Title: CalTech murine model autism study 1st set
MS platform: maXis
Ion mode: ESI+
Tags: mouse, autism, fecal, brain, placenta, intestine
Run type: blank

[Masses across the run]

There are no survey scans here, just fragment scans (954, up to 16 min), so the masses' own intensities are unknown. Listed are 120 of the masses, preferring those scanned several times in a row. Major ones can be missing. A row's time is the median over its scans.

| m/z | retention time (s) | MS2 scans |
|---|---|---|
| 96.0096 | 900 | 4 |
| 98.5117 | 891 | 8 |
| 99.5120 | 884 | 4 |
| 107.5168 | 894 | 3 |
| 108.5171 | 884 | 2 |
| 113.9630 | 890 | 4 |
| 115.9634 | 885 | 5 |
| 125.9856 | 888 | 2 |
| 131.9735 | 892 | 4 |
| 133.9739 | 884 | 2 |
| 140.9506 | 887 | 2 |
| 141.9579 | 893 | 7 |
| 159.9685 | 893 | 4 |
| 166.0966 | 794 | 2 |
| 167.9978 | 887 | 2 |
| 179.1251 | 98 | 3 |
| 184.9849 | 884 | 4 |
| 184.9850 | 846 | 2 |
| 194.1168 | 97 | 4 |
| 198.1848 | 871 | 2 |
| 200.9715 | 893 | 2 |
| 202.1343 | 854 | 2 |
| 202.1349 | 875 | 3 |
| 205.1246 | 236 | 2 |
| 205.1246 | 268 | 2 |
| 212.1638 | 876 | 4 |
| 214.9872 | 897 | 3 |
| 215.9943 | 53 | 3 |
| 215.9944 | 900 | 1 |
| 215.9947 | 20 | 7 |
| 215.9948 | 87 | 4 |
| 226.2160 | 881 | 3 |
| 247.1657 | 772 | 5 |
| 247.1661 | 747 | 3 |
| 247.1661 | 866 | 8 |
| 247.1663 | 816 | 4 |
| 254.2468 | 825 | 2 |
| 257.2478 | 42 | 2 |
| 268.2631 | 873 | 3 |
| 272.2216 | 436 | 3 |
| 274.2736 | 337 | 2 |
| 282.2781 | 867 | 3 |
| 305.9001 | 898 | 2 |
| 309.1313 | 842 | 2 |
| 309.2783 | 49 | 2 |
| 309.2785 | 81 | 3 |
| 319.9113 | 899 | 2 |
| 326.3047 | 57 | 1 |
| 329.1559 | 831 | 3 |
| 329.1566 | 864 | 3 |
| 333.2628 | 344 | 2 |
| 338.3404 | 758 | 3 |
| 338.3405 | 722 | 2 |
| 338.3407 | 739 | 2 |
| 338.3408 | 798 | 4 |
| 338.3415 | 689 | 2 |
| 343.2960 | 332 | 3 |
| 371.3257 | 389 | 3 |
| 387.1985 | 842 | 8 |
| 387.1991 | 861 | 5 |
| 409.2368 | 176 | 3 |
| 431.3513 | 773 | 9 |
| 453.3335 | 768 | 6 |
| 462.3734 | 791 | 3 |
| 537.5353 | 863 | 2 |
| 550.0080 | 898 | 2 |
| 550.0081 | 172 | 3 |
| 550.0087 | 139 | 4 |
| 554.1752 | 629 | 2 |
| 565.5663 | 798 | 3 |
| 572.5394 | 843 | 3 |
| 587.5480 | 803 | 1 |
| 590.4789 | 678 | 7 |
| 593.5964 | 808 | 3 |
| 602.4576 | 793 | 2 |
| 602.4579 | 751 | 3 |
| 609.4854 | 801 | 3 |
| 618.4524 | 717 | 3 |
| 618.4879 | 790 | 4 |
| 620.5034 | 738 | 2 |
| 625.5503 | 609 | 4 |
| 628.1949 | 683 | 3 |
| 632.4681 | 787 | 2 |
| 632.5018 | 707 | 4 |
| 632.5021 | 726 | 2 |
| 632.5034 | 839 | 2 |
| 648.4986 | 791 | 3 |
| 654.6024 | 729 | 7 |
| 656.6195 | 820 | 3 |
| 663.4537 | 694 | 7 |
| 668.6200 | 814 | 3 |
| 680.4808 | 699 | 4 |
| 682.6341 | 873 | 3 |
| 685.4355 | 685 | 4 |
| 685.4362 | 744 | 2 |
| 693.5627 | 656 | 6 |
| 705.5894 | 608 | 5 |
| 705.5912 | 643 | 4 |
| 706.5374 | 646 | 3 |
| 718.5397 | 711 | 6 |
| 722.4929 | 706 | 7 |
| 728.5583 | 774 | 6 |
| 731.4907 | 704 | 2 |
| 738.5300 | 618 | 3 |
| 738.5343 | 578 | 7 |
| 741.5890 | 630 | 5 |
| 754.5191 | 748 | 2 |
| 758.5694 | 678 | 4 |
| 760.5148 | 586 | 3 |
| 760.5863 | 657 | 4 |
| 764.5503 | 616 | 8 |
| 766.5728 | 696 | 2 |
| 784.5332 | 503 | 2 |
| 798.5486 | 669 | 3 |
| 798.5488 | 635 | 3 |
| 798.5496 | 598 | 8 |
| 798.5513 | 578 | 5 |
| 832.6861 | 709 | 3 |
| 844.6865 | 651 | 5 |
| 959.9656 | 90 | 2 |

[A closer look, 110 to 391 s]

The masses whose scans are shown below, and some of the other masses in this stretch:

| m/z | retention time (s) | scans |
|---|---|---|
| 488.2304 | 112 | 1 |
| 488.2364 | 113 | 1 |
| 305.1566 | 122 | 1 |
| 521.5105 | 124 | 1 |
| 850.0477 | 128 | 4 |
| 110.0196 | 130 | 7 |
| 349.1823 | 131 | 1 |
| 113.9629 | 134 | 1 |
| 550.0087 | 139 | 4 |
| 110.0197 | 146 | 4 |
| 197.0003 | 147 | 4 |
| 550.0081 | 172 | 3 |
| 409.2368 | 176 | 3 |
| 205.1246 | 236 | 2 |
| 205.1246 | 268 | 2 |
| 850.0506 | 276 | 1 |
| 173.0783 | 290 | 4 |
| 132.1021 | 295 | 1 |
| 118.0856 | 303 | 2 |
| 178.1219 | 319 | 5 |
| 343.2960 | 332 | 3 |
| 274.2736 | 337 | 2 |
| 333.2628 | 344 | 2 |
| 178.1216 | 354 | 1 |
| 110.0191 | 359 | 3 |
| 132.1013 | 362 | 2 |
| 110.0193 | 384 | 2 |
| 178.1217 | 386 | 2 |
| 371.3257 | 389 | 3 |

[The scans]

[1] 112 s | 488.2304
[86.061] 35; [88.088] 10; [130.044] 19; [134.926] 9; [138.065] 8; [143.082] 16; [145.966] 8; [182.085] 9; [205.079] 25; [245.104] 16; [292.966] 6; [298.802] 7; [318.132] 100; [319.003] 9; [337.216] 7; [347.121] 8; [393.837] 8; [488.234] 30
Likely Cc1ncsc1-c1ccc(CNC(=O)C2CC(O)CN2C(=O)C(NC(=O)CN)C(C)(C)C)cc1 or a close isomer (C24H33N5O4S, [M+H]+).

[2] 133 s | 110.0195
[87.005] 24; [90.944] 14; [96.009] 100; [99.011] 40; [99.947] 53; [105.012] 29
Reads as inorganic or metal-containing ion. A better scan would help confirm this.

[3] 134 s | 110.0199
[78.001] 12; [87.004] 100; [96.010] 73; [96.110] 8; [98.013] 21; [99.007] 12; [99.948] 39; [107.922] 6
Reads as inorganic or metal-containing ion. A better scan would help confirm this.

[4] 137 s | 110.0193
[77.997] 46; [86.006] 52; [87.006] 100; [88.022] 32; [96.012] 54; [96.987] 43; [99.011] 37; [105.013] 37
Reads as inorganic or metal-containing ion. A better scan would help confirm this.

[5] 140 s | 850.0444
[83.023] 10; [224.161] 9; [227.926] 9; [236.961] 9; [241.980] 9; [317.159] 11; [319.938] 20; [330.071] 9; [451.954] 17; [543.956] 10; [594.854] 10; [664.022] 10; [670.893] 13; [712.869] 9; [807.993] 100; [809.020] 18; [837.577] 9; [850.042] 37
Neutral losses: C3H6 to 807.993.

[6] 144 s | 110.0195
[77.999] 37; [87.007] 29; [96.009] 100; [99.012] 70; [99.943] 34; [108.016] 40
Reads as inorganic or metal-containing ion. A better scan would help confirm this.

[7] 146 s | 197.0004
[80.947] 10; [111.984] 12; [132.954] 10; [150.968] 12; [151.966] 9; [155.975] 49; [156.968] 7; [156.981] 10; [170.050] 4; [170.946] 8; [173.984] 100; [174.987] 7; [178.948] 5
Reads as inorganic or metal-containing ion.

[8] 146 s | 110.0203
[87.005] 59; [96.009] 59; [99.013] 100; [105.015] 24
Reads as inorganic or metal-containing ion. A better scan would help confirm this.

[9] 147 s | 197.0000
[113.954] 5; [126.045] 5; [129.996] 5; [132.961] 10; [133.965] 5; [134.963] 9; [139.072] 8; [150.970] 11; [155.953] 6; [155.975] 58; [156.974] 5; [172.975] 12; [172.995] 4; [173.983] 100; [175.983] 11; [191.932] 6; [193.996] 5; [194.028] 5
Reads as inorganic or metal-containing ion.

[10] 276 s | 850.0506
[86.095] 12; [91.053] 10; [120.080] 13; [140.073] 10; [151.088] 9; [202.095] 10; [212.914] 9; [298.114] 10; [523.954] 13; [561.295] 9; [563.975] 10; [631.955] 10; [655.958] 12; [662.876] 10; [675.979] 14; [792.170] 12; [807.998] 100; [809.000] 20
Neutral losses: C3H6 to 807.998.

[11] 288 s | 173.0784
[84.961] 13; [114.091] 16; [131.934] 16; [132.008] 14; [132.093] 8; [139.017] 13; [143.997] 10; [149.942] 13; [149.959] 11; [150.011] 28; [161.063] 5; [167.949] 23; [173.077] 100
Tentative composition C6H14NaO4+. Another ion of the same compound would help confirm this. Much of the strong signal is not assigned to this ion.

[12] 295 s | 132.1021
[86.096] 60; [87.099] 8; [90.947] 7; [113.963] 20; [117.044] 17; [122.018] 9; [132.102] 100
Neutral losses: CH2O2 to 86.096. Ion formula C6H14NO2+; adduct and structure open. A better scan would help confirm this.

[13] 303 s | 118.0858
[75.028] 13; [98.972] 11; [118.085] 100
Tentative composition C5H12NO2+. A better scan would help confirm this.

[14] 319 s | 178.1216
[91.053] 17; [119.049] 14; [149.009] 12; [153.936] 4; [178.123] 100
Ion formula C11H16NO+; adduct and structure open.

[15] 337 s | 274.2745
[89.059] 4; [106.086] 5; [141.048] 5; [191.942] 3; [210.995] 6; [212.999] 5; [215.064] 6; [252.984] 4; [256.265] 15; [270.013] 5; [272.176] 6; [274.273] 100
Neutral losses: H2O to 256.265. Tentative composition C16H36NO2+.

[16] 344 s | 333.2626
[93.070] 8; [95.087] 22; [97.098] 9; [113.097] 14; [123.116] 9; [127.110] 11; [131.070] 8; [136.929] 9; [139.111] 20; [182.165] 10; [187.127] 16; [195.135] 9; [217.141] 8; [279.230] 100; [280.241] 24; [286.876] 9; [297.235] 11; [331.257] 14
Neutral losses: 3 H2O to 279.230. Tentative composition C18H37O5+.
Structure candidates for C18H36O5 [M+H]+, most likely first: Isophloionolic acid, O=C(O)CCCCCCCC(O)C(O)CCCCCCCCO: 13%; 9,10,12-trihydroxyoctadecanoic acid, CCCCCCC(O)CC(O)C(O)CCCCCCCC(=O)O: 4%; 9,10,13-trihydroxystearic acid, CCCCCC(O)CCC(O)C(O)CCCCCCCC(=O)O: 3%; something else: 80%

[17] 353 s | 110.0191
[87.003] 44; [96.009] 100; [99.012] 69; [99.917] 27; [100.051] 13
Reads as inorganic or metal-containing ion. A better scan would help confirm this.

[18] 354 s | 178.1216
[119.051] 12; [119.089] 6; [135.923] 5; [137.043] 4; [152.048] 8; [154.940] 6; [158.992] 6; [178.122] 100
Tentative composition C11H16NO+. A better scan would help confirm this.

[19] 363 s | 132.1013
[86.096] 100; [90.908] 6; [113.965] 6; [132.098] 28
Ion C6H14NO2+, likely [M+H]+ of C6H13NO2; structure open.
Structure candidates for C6H13NO2 [M+H]+, most likely first: Isoleucine, CCC(C)C(N)C(=O)O: 26%; Leucine, CC(C)CC(N)C(=O)O: 5%; something else: 69%

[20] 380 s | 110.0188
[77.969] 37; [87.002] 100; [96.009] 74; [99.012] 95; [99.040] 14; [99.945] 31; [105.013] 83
Reads as inorganic or metal-containing ion. A better scan would help confirm this.

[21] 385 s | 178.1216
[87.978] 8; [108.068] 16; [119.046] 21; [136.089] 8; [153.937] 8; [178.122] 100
Tentative composition C11H16NO+. A better scan would help confirm this.

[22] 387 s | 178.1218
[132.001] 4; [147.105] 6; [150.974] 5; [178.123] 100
Tentative composition C11H16NO+.

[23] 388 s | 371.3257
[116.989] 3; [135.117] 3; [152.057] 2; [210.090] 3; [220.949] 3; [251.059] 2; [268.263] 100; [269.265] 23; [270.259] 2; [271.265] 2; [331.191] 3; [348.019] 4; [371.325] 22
Ion formula C21H43N2O3+; adduct and structure open. A better scan would help confirm this.

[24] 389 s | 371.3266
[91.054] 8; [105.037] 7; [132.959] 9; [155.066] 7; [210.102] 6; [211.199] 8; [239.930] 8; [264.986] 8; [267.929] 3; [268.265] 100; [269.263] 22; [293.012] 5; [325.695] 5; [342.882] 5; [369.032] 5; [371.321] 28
Tentative composition C21H43N2O3+. A better scan would help confirm this.

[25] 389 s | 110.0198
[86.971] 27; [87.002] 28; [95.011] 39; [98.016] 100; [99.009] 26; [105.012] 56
Reads as inorganic or metal-containing ion. A better scan would help confirm this.

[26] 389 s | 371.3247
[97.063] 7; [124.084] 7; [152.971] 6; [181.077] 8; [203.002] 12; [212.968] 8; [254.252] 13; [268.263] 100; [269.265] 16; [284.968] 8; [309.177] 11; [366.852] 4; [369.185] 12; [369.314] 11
Ion formula C21H43N2O3+; adduct and structure open. A better scan would help confirm this.

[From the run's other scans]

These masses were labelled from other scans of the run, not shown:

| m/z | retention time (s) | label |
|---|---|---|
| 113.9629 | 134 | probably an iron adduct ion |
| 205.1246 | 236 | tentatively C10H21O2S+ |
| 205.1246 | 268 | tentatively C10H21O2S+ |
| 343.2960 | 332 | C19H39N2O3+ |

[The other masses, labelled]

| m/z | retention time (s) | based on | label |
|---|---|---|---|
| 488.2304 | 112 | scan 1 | likely Cc1ncsc1-c1ccc(CNC(=O)C2CC(O)CN2C(=O)C(NC(=O)CN)C(C)(C)C)cc1 or an isomer, C24H33N5O4S [M+H]+ |
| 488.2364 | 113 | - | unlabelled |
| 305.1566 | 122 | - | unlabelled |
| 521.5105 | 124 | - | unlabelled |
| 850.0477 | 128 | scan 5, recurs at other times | unlabelled (perhaps background, or a peak's tail) |
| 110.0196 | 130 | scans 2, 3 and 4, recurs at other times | probably an inorganic or metal-containing ion (perhaps background, or a peak's tail) |
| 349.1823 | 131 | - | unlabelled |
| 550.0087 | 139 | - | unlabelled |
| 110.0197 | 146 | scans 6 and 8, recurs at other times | probably an inorganic or metal-containing ion (perhaps background, or a peak's tail) |
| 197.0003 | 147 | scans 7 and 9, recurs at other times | probably an inorganic or metal-containing ion (perhaps background, or a peak's tail) |
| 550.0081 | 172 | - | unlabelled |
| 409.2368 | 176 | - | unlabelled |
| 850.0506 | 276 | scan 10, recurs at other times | unlabelled (perhaps background, or a peak's tail) |
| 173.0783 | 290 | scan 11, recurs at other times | tentatively C6H14NaO4+ (the spectrum may be mixed) (perhaps background, or a peak's tail) |
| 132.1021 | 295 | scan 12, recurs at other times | probably C6H14NO2+ (perhaps background, or a peak's tail) |
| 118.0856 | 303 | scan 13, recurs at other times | tentatively C5H12NO2+ (perhaps background, or a peak's tail) |
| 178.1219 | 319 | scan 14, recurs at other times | C11H16NO+ (perhaps background, or a peak's tail) |
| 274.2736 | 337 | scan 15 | tentatively C16H36NO2+ |
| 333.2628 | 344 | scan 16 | tentatively C18H37O5+ |
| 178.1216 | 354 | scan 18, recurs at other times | tentatively C11H16NO+ (perhaps background, or a peak's tail) |
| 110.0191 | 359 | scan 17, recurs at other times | probably an inorganic or metal-containing ion (perhaps background, or a peak's tail) |
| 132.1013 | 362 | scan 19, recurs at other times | probably C6H13NO2 [M+H]+ (perhaps background, or a peak's tail) |
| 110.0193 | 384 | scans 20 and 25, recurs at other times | probably an inorganic or metal-containing ion (perhaps background, or a peak's tail) |
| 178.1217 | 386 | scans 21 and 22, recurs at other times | tentatively C11H16NO+ (perhaps background, or a peak's tail) |
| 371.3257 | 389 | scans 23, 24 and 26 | probably C21H43N2O3+ |